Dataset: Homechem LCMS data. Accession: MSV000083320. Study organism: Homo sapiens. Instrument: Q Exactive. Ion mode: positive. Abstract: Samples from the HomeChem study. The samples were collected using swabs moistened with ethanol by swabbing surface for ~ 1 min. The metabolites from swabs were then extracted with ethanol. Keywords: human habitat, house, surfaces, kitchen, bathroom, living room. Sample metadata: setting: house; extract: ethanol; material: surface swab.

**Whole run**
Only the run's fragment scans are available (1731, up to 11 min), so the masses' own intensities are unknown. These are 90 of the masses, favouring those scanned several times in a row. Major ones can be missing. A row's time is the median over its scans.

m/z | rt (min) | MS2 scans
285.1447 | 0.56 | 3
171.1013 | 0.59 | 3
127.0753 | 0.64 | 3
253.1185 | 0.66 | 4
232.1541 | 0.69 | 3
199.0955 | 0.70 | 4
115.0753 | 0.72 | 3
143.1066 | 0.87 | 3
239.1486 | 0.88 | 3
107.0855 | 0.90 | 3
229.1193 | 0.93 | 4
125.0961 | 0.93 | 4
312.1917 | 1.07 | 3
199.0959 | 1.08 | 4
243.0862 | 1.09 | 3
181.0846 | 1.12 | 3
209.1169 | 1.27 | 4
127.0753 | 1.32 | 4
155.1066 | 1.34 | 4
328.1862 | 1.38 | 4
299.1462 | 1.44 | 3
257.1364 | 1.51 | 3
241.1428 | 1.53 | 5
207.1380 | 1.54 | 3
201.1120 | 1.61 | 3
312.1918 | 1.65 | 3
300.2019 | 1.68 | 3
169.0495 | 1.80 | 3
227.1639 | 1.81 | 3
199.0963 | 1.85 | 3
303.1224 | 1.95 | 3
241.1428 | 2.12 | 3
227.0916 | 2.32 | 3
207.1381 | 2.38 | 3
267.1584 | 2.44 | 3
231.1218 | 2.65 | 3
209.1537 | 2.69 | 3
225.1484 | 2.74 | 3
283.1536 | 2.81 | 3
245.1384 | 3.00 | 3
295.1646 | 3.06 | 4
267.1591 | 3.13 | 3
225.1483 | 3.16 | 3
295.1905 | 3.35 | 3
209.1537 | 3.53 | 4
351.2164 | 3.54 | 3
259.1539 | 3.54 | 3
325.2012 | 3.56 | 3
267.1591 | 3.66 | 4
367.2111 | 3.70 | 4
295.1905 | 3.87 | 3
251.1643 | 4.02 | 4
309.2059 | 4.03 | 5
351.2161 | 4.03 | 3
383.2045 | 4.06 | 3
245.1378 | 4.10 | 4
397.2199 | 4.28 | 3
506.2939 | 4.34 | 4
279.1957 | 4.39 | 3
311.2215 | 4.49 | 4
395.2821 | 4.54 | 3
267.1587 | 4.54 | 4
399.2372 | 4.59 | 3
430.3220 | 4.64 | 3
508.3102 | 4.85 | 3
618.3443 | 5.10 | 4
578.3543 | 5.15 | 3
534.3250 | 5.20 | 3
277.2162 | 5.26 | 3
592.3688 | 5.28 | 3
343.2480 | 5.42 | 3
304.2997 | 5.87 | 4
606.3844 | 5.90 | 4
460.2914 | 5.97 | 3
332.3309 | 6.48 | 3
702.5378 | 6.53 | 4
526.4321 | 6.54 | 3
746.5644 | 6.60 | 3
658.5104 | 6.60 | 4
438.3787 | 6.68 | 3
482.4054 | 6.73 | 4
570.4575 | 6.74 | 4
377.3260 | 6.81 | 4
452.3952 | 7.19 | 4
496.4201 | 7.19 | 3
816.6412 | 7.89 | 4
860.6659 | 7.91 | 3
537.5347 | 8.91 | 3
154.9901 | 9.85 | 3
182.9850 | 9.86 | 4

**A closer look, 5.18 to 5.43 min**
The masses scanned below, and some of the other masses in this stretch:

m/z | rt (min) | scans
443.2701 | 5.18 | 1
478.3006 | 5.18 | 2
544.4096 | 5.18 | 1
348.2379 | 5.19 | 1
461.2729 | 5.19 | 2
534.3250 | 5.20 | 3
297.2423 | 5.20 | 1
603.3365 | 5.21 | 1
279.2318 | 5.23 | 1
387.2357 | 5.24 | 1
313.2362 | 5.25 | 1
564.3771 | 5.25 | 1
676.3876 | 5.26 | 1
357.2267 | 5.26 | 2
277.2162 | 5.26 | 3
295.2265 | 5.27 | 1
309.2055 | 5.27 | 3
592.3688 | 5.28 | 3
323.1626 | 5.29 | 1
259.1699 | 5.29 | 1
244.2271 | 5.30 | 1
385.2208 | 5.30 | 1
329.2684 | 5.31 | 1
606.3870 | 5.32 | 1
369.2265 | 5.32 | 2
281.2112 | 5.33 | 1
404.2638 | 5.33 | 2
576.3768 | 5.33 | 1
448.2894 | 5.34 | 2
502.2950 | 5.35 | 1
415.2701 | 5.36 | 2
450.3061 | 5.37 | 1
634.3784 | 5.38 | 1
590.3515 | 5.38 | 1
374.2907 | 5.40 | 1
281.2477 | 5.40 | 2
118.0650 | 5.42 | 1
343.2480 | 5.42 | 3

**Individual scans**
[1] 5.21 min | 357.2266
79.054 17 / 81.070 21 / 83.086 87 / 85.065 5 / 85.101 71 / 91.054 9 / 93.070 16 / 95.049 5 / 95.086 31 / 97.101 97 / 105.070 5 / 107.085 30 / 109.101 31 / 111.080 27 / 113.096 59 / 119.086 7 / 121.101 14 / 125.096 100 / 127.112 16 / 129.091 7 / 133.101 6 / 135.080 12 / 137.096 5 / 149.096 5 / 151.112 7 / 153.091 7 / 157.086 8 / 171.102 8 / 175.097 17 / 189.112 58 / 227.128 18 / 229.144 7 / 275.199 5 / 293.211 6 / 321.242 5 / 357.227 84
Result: C19H33O6+; most likely C19H32O6 as [M+H]+. No structure assigned. This scan alone may not settle the call.
Annotated peaks: m/z 79.054 C6H7+; m/z 81.070 C6H9+; m/z 83.086 C6H11+; m/z 85.065 C5H9O+; m/z 85.101 C6H13+; m/z 91.054 C7H7+; m/z 93.070 C7H9+; m/z 95.049 C6H7O+; m/z 95.086 C7H11+; m/z 97.101 C7H13+; m/z 105.070 C8H9+; m/z 107.085 C8H11+; m/z 109.101 C8H13+; m/z 111.080 C7H11O+; m/z 113.096 C7H13O+; m/z 119.086 C9H11+; m/z 121.101 C9H13+; m/z 127.112 C8H15O+; m/z 129.091 C7H13O2+; m/z 133.101 C10H13+; m/z 137.096 C9H13O+; m/z 149.096 C10H13O+; m/z 151.112 C10H15O+; m/z 153.091 C9H13O2+; m/z 157.086 C8H13O3+; m/z 171.102 C9H15O3+; m/z 175.097 C8H15O4+; m/z 189.112 C9H17O4+; m/z 227.128 C12H19O4+; m/z 229.144 C12H21O4+; m/z 275.199 C18H27O2+; m/z 293.211 C18H29O3+; m/z 357.227 C19H33O6+ (precursor)

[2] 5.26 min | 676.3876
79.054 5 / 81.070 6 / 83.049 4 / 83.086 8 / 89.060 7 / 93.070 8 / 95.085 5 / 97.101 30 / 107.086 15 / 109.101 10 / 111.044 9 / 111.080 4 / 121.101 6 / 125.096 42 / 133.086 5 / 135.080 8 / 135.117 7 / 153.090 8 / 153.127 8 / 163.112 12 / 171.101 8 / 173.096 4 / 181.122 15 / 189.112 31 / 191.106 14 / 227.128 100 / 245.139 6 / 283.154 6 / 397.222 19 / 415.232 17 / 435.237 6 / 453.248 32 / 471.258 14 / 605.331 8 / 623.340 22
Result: Small ions: 163.112 C11H15O+, 153.127 C10H17O+, 135.117 C10H15+, 121.101 C9H13+, 111.044 C6H7O2+, 109.101 C8H13+, 107.086 C8H11+, 97.101 C7H13+, 95.085 C7H11+, 93.070 C7H9+, 89.060 C4H9O2+, 83.086 C6H11+, 81.070 C6H9+. Candidate ion formulas, none certain: C33H58NO13+, score 0.13.

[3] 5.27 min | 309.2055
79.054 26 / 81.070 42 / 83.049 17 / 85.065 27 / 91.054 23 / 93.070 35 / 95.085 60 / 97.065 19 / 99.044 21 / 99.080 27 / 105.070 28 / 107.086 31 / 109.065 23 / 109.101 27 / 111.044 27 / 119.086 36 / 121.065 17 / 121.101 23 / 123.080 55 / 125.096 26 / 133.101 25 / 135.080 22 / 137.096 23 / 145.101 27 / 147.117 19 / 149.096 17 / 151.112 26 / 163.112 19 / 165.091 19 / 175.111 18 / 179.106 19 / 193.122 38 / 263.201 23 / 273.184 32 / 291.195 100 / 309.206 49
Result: A weak lead: FA 18:4;O2, C18H28O4, [M+H]+.
Annotated peaks: m/z 79.054 C6H7+; m/z 81.070 C6H9+; m/z 83.049 C5H7O+; m/z 85.065 C5H9O+; m/z 91.054 C7H7+; m/z 93.070 C7H9+; m/z 95.085 C7H11+; m/z 97.065 C6H9O+; m/z 99.044 C5H7O2+; m/z 99.080 C6H11O+; m/z 105.070 C8H9+; m/z 107.086 C8H11+; m/z 109.065 C7H9O+; m/z 109.101 C8H13+; m/z 111.044 C6H7O2+; m/z 119.086 C9H11+; m/z 121.065 C8H9O+; m/z 121.101 C9H13+; m/z 123.080 C8H11O+; m/z 133.101 C10H13+; m/z 137.096 C9H13O+; m/z 145.101 C11H13+; m/z 147.117 C11H15+; m/z 149.096 C10H13O+; m/z 151.112 C10H15O+; m/z 163.112 C11H15O+; m/z 165.091 C10H13O2+; m/z 175.111 C12H15O+; m/z 179.106 C11H15O2+; m/z 193.122 C12H17O2+; m/z 263.201 C17H27O2+; m/z 273.184 C18H25O2+; m/z 291.195 C18H27O3+; m/z 309.206 C18H29O4+ (precursor)

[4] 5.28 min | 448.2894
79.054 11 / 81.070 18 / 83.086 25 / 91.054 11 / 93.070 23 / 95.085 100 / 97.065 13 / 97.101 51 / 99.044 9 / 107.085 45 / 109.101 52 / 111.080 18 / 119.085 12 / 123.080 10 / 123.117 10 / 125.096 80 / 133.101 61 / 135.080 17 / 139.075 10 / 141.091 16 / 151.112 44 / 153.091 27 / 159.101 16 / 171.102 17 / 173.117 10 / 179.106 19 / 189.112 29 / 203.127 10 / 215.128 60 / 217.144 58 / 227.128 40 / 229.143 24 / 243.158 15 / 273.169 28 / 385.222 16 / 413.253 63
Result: Ion formula probably C22H42NO8+.
Annotated peaks: m/z 79.054 C6H7+; m/z 81.070 C6H9+; m/z 83.086 C6H11+; m/z 91.054 C7H7+; m/z 93.070 C7H9+; m/z 95.085 C7H11+; m/z 97.065 C6H9O+; m/z 97.101 C7H13+; m/z 99.044 C5H7O2+; m/z 107.085 C8H11+; m/z 109.101 C8H13+; m/z 111.080 C7H11O+; m/z 119.085 C9H11+; m/z 123.080 C8H11O+; m/z 123.117 C9H15+; m/z 133.101 C10H13+; m/z 139.075 C8H11O2+; m/z 141.091 C8H13O2+; m/z 151.112 C10H15O+; m/z 153.091 C9H13O2+; m/z 159.101 C8H15O3+; m/z 171.102 C9H15O3+; m/z 173.117 C9H17O3+; m/z 179.106 C11H15O2+; m/z 189.112 C9H17O4+; m/z 203.127 C10H19O4+; m/z 215.128 C11H19O4+; m/z 217.144 C11H21O4+; m/z 227.128 C12H19O4+; m/z 229.143 C12H21O4+; m/z 243.158 C13H23O4+; m/z 273.169 C14H25O5+; m/z 385.222 C20H33O7+; m/z 413.253 C22H37O7+

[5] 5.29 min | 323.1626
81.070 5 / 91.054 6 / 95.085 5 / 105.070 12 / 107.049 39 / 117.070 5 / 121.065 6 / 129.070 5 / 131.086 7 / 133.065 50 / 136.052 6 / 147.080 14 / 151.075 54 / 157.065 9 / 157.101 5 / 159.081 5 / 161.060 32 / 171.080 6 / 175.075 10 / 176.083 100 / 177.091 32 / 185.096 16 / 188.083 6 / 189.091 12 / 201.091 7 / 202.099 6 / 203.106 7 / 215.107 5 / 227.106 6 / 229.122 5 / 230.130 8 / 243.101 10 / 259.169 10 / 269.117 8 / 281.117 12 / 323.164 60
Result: Small ions: 157.101 C12H13+, 131.086 C10H11+, 129.070 C10H9+, 121.065 C8H9O+, 117.070 C9H9+, 107.049 C7H7O+, 105.070 C8H9+, 95.085 C7H11+, 91.054 C7H7+, 81.070 C6H9+.

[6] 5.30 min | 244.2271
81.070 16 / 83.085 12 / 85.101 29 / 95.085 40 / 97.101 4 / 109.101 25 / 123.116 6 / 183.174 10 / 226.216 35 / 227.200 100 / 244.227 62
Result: [M+H]+ of C14H29NO2; a weak lead is N-lauroylethanolamine, CCCCCCCCCCCC(=O)NCCO or something close to it.
Annotated peaks: m/z 81.070 C6H9+; m/z 83.085 C6H11+; m/z 85.101 C6H13+; m/z 95.085 C7H11+; m/z 97.101 C7H13+; m/z 109.101 C8H13+; m/z 123.116 C9H15+; m/z 183.174 C12H23O+; m/z 226.216 C14H28NO+; m/z 227.200 C14H27O2+; m/z 244.227 C14H30NO2+ (precursor)

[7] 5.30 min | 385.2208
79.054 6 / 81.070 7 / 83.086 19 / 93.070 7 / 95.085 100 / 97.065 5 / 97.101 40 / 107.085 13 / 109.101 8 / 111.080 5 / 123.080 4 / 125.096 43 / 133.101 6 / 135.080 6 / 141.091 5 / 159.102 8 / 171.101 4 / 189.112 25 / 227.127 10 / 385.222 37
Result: Small ions: 159.102 C8H15O3+, 133.101 C10H13+, 109.101 C8H13+, 107.085 C8H11+, 97.101 C7H13+, 95.085 C7H11+, 93.070 C7H9+, 83.086 C6H11+, 81.070 C6H9+, 79.054 C6H7+. Candidate ion formulas, none certain: C20H33O7+, score 0.43.

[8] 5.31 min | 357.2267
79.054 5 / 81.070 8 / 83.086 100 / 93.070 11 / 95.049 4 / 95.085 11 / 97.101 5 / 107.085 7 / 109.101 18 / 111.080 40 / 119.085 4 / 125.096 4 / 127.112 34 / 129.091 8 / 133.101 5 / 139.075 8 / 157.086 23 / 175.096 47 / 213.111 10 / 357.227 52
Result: Ion formula probably C19H33O6+. This scan alone may not settle the call.
Annotated peaks: m/z 79.054 C6H7+; m/z 81.070 C6H9+; m/z 83.086 C6H11+; m/z 93.070 C7H9+; m/z 95.049 C6H7O+; m/z 95.085 C7H11+; m/z 97.101 C7H13+; m/z 107.085 C8H11+; m/z 109.101 C8H13+; m/z 111.080 C7H11O+; m/z 119.085 C9H11+; m/z 127.112 C8H15O+; m/z 129.091 C7H13O2+; m/z 133.101 C10H13+; m/z 139.075 C8H11O2+; m/z 157.086 C8H13O3+; m/z 175.096 C8H15O4+; m/z 213.111 C11H17O4+; m/z 357.227 C19H33O6+ (precursor)

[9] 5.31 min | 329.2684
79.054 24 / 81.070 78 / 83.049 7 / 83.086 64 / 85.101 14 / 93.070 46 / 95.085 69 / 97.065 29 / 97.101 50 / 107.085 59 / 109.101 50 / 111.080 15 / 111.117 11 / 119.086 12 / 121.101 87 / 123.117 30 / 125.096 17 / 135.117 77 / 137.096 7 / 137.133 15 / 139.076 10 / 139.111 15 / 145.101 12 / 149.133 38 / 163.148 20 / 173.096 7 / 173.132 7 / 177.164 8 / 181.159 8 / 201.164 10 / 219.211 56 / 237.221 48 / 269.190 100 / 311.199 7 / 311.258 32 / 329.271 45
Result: Ion formula C19H37O4+; adduct and structure open.
Annotated peaks: m/z 79.054 C6H7+; m/z 81.070 C6H9+; m/z 83.049 C5H7O+; m/z 83.086 C6H11+; m/z 85.101 C6H13+; m/z 93.070 C7H9+; m/z 95.085 C7H11+; m/z 97.065 C6H9O+; m/z 97.101 C7H13+; m/z 107.085 C8H11+; m/z 109.101 C8H13+; m/z 111.080 C7H11O+; m/z 111.117 C8H15+; m/z 119.086 C9H11+; m/z 121.101 C9H13+; m/z 123.117 C9H15+; m/z 135.117 C10H15+; m/z 137.096 C9H13O+; m/z 137.133 C10H17+; m/z 139.076 C8H11O2+; m/z 139.111 C9H15O+; m/z 145.101 C11H13+; m/z 149.133 C11H17+; m/z 163.148 C12H19+; m/z 173.132 C13H17+; m/z 177.164 C13H21+; m/z 181.159 C12H21O+; m/z 219.211 C16H27+; m/z 237.221 C16H29O+; m/z 311.258 C19H35O3+; m/z 329.271 C19H37O4+ (precursor)

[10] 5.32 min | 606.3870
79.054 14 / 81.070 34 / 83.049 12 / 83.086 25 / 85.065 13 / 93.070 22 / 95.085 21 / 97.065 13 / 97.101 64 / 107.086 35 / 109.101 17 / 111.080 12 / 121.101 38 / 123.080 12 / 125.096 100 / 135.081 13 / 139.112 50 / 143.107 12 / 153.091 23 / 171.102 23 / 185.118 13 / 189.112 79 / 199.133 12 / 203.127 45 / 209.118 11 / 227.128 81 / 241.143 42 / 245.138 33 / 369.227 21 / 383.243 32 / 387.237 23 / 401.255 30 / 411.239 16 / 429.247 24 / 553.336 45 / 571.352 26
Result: Ion formula probably C30H56NO11+.
Annotated peaks: m/z 79.054 C6H7+; m/z 81.070 C6H9+; m/z 83.049 C5H7O+; m/z 83.086 C6H11+; m/z 85.065 C5H9O+; m/z 93.070 C7H9+; m/z 95.085 C7H11+; m/z 97.065 C6H9O+; m/z 97.101 C7H13+; m/z 107.086 C8H11+; m/z 109.101 C8H13+; m/z 111.080 C7H11O+; m/z 121.101 C9H13+; m/z 123.080 C8H11O+; m/z 139.112 C9H15O+; m/z 143.107 C8H15O2+; m/z 153.091 C9H13O2+; m/z 171.102 C9H15O3+; m/z 185.118 C10H17O3+; m/z 189.112 C9H17O4+; m/z 199.133 C11H19O3+; m/z 203.127 C10H19O4+; m/z 209.118 C12H17O3+; m/z 227.128 C12H19O4+; m/z 241.143 C13H21O4+; m/z 245.138 C12H21O5+; m/z 369.227 C20H33O6+; m/z 383.243 C21H35O6+; m/z 387.237 C20H35O7+; m/z 429.247 C22H37O8+; m/z 553.336 C30H49O9+

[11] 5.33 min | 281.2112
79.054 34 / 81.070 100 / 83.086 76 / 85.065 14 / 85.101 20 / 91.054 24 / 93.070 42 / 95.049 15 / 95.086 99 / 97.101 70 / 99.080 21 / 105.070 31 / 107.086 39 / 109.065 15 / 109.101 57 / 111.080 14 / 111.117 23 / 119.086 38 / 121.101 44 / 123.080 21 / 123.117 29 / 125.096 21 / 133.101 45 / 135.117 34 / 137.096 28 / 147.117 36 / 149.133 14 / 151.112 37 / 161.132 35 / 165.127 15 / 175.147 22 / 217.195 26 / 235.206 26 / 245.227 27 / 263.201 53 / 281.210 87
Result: Level 3: related to the [M+H-H2O]+ ion of Brassylic acid, O=C(O)CCCCCCCCCCCC(=O)O, with +C4H6 (+54.0470 Da). That gives C17H29O3+. Treat the relationship as a lead only.
Annotated peaks: m/z 79.054 C6H7+; m/z 81.070 C6H9+; m/z 83.086 C6H11+; m/z 85.065 C5H9O+; m/z 85.101 C6H13+; m/z 91.054 C7H7+; m/z 93.070 C7H9+; m/z 95.086 C7H11+; m/z 97.101 C7H13+; m/z 99.080 C6H11O+; m/z 105.070 C8H9+; m/z 107.086 C8H11+; m/z 109.101 C8H13+; m/z 111.080 C7H11O+; m/z 111.117 C8H15+; m/z 119.086 C9H11+; m/z 121.101 C9H13+; m/z 123.117 C9H15+; m/z 133.101 C10H13+; m/z 135.117 C10H15+; m/z 137.096 C9H13O+; m/z 147.117 C11H15+; m/z 149.133 C11H17+; m/z 151.112 C10H15O+; m/z 161.132 C12H17+; m/z 165.127 C11H17O+; m/z 175.147 C13H19+; m/z 217.195 C16H25+; m/z 235.206 C16H27O+; m/z 263.201 C17H27O2+; m/z 281.210 C17H29O3+ (precursor)

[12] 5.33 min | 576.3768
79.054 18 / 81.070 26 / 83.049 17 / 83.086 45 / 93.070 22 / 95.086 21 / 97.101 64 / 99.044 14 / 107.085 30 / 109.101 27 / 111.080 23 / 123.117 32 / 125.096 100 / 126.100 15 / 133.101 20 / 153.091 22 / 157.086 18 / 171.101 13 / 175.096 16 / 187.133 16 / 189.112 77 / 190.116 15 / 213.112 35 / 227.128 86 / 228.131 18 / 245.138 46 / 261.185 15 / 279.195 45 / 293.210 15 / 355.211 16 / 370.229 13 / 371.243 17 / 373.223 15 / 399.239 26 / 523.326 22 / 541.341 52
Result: Ion formula probably C29H54NO10+.
Annotated peaks: m/z 79.054 C6H7+; m/z 81.070 C6H9+; m/z 83.049 C5H7O+; m/z 83.086 C6H11+; m/z 93.070 C7H9+; m/z 95.086 C7H11+; m/z 97.101 C7H13+; m/z 99.044 C5H7O2+; m/z 107.085 C8H11+; m/z 109.101 C8H13+; m/z 111.080 C7H11O+; m/z 123.117 C9H15+; m/z 133.101 C10H13+; m/z 153.091 C9H13O2+; m/z 157.086 C8H13O3+; m/z 171.101 C9H15O3+; m/z 175.096 C8H15O4+; m/z 187.133 C10H19O3+; m/z 189.112 C9H17O4+; m/z 213.112 C11H17O4+; m/z 227.128 C12H19O4+; m/z 245.138 C12H21O5+; m/z 261.185 C17H25O2+; m/z 279.195 C17H27O3+; m/z 293.210 C18H29O3+; m/z 355.211 C19H31O6+; m/z 371.243 C20H35O6+; m/z 373.223 C19H33O7+; m/z 399.239 C21H35O7+; m/z 523.326 C29H47O8+

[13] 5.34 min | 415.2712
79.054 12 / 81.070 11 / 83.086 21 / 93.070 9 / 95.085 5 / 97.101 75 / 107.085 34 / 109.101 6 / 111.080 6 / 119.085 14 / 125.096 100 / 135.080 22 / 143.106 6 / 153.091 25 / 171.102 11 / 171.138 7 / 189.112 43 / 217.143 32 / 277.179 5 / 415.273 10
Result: Small ions: 171.138 C10H19O2+, 171.102 C9H15O3+, 143.106 C8H15O2+, 119.085 C9H11+, 111.080 C7H11O+, 109.101 C8H13+, 107.085 C8H11+, 97.101 C7H13+, 95.085 C7H11+, 93.070 C7H9+, 83.086 C6H11+, 81.070 C6H9+, 79.054 C6H7+.

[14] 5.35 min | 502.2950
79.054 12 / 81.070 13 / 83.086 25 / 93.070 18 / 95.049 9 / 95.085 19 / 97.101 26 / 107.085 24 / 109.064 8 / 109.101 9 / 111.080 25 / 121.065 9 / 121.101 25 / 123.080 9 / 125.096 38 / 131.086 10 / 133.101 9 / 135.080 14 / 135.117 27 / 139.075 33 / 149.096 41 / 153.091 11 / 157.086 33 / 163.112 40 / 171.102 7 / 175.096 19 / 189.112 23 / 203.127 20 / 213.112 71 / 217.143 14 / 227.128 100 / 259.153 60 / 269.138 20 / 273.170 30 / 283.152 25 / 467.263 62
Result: Small ions: 171.102 C9H15O3+, 163.112 C11H15O+, 157.086 C8H13O3+, 149.096 C10H13O+, 135.117 C10H15+, 133.101 C10H13+, 131.086 C10H11+, 123.080 C8H11O+, 121.101 C9H13+, 121.065 C8H9O+, 109.101 C8H13+, 107.085 C8H11+, 97.101 C7H13+, 95.085 C7H11+, 95.049 C6H7O+, 93.070 C7H9+, 83.086 C6H11+, 81.070 C6H9+, 79.054 C6H7+.

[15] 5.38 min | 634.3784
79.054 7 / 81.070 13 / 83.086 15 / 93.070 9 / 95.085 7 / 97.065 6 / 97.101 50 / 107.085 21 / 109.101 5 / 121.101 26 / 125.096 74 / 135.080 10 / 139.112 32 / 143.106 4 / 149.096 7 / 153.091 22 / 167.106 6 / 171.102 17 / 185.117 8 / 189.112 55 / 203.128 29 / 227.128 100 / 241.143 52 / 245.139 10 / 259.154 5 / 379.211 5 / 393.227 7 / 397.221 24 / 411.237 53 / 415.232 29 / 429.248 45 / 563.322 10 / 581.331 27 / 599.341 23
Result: Ion formula probably C31H56NO12+.
Annotated peaks: m/z 79.054 C6H7+; m/z 81.070 C6H9+; m/z 83.086 C6H11+; m/z 93.070 C7H9+; m/z 95.085 C7H11+; m/z 97.065 C6H9O+; m/z 97.101 C7H13+; m/z 107.085 C8H11+; m/z 109.101 C8H13+; m/z 121.101 C9H13+; m/z 139.112 C9H15O+; m/z 143.106 C8H15O2+; m/z 149.096 C10H13O+; m/z 153.091 C9H13O2+; m/z 167.106 C10H15O2+; m/z 171.102 C9H15O3+; m/z 185.117 C10H17O3+; m/z 189.112 C9H17O4+; m/z 203.128 C10H19O4+; m/z 227.128 C12H19O4+; m/z 241.143 C13H21O4+; m/z 245.139 C12H21O5+; m/z 259.154 C13H23O5+; m/z 397.221 C21H33O7+; m/z 411.237 C22H35O7+; m/z 415.232 C21H35O8+; m/z 429.248 C22H37O8+; m/z 563.322 C31H47O9+; m/z 581.331 C31H49O10+; m/z 599.341 C31H51O11+

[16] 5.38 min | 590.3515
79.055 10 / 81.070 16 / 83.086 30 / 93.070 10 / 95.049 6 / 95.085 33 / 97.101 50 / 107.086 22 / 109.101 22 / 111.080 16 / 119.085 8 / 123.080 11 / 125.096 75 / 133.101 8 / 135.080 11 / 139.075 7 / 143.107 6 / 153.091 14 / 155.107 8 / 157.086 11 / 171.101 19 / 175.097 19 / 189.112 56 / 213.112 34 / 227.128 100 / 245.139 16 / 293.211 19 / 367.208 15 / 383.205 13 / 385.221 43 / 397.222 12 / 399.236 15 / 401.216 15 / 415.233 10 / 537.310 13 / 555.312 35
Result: Small ions: 157.086 C8H13O3+, 155.107 C9H15O2+, 143.107 C8H15O2+, 133.101 C10H13+, 123.080 C8H11O+, 119.085 C9H11+, 109.101 C8H13+, 107.086 C8H11+, 97.101 C7H13+, 95.085 C7H11+, 95.049 C6H7O+, 93.070 C7H9+, 83.086 C6H11+, 81.070 C6H9+, 79.055 C6H7+. Candidate ion formulas, none certain: C27H53NNaO11+, score 0.11.

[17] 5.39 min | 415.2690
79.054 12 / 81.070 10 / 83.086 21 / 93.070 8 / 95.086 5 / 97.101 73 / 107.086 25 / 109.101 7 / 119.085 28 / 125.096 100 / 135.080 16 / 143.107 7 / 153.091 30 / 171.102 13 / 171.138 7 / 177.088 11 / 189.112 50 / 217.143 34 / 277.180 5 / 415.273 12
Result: Ion formula probably C22H39O7+. Another ion of the same compound would help confirm this.
Annotated peaks: m/z 79.054 C6H7+; m/z 81.070 C6H9+; m/z 83.086 C6H11+; m/z 93.070 C7H9+; m/z 95.086 C7H11+; m/z 97.101 C7H13+; m/z 107.086 C8H11+; m/z 109.101 C8H13+; m/z 119.085 C9H11+; m/z 143.107 C8H15O2+; m/z 153.091 C9H13O2+; m/z 171.102 C9H15O3+; m/z 171.138 C10H19O2+; m/z 189.112 C9H17O4+; m/z 217.143 C11H21O4+; m/z 415.273 C22H39O7+ (precursor)

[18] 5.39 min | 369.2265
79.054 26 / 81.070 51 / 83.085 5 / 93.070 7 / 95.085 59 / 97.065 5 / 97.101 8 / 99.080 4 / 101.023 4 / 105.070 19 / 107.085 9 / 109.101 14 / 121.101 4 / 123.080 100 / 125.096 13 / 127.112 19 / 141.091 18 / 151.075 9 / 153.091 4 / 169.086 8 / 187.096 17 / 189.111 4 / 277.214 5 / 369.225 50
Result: Ion formula probably C20H33O6+. Another ion of the same compound would help confirm this.
Annotated peaks: m/z 79.054 C6H7+; m/z 81.070 C6H9+; m/z 83.085 C6H11+; m/z 93.070 C7H9+; m/z 95.085 C7H11+; m/z 97.065 C6H9O+; m/z 97.101 C7H13+; m/z 99.080 C6H11O+; m/z 101.023 C4H5O3+; m/z 105.070 C8H9+; m/z 107.085 C8H11+; m/z 109.101 C8H13+; m/z 121.101 C9H13+; m/z 123.080 C8H11O+; m/z 127.112 C8H15O+; m/z 141.091 C8H13O2+; m/z 151.075 C9H11O2+; m/z 153.091 C9H13O2+; m/z 169.086 C9H13O3+; m/z 187.096 C9H15O4+; m/z 189.111 C9H17O4+; m/z 369.225 C20H33O6+ (precursor)

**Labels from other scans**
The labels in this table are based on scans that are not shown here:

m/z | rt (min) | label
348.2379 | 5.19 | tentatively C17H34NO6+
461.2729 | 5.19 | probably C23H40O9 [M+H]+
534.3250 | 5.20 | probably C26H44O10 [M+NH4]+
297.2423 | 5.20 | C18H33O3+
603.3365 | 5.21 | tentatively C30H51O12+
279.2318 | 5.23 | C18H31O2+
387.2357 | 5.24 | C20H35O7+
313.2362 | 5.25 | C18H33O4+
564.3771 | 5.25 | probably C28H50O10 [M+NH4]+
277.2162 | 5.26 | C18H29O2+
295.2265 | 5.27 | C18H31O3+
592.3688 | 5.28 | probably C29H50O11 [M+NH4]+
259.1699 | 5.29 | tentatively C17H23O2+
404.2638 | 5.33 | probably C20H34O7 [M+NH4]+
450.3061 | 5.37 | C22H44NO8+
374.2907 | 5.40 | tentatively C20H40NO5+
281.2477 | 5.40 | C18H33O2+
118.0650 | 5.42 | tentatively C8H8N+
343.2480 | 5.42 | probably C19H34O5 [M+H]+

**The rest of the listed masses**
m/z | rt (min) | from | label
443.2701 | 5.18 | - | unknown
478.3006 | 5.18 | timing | probably [M+NH4]+ of the molecule that gives 461.2729 (C23H40O9)
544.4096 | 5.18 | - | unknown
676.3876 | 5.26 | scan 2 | unknown
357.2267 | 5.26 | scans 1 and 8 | probably C19H32O6 [M+H]+
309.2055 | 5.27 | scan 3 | tentatively FA 18:4;O2, C18H28O4 [M+H]+
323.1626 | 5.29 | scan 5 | unknown
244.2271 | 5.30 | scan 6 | tentatively N-lauroylethanolamine or an isomer, C14H29NO2 [M+H]+
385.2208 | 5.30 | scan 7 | unknown
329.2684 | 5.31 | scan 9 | C19H37O4+
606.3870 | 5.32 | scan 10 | tentatively C30H56NO11+
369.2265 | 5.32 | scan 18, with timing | probably [M+H-H2O]+ of the molecule that gives 404.2638 (C20H34O7)
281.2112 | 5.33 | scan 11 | C17H29O3+
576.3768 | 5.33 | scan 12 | tentatively C29H54NO10+
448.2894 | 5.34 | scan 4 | tentatively C22H42NO8+
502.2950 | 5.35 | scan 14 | unknown
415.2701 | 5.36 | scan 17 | tentatively C22H39O7+
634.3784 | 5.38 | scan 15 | tentatively C31H56NO12+
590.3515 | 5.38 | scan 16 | unknown

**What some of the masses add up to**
- At 5.19 min, 2 masses probably come from one molecule, C23H40O9: 461.2729 [M+H]+ and 478.3006 [M+NH4]+.
- At 5.33 min, 2 masses probably come from one molecule, C20H34O7: 404.2638 [M+NH4]+ and 369.2265 [M+H-H2O]+.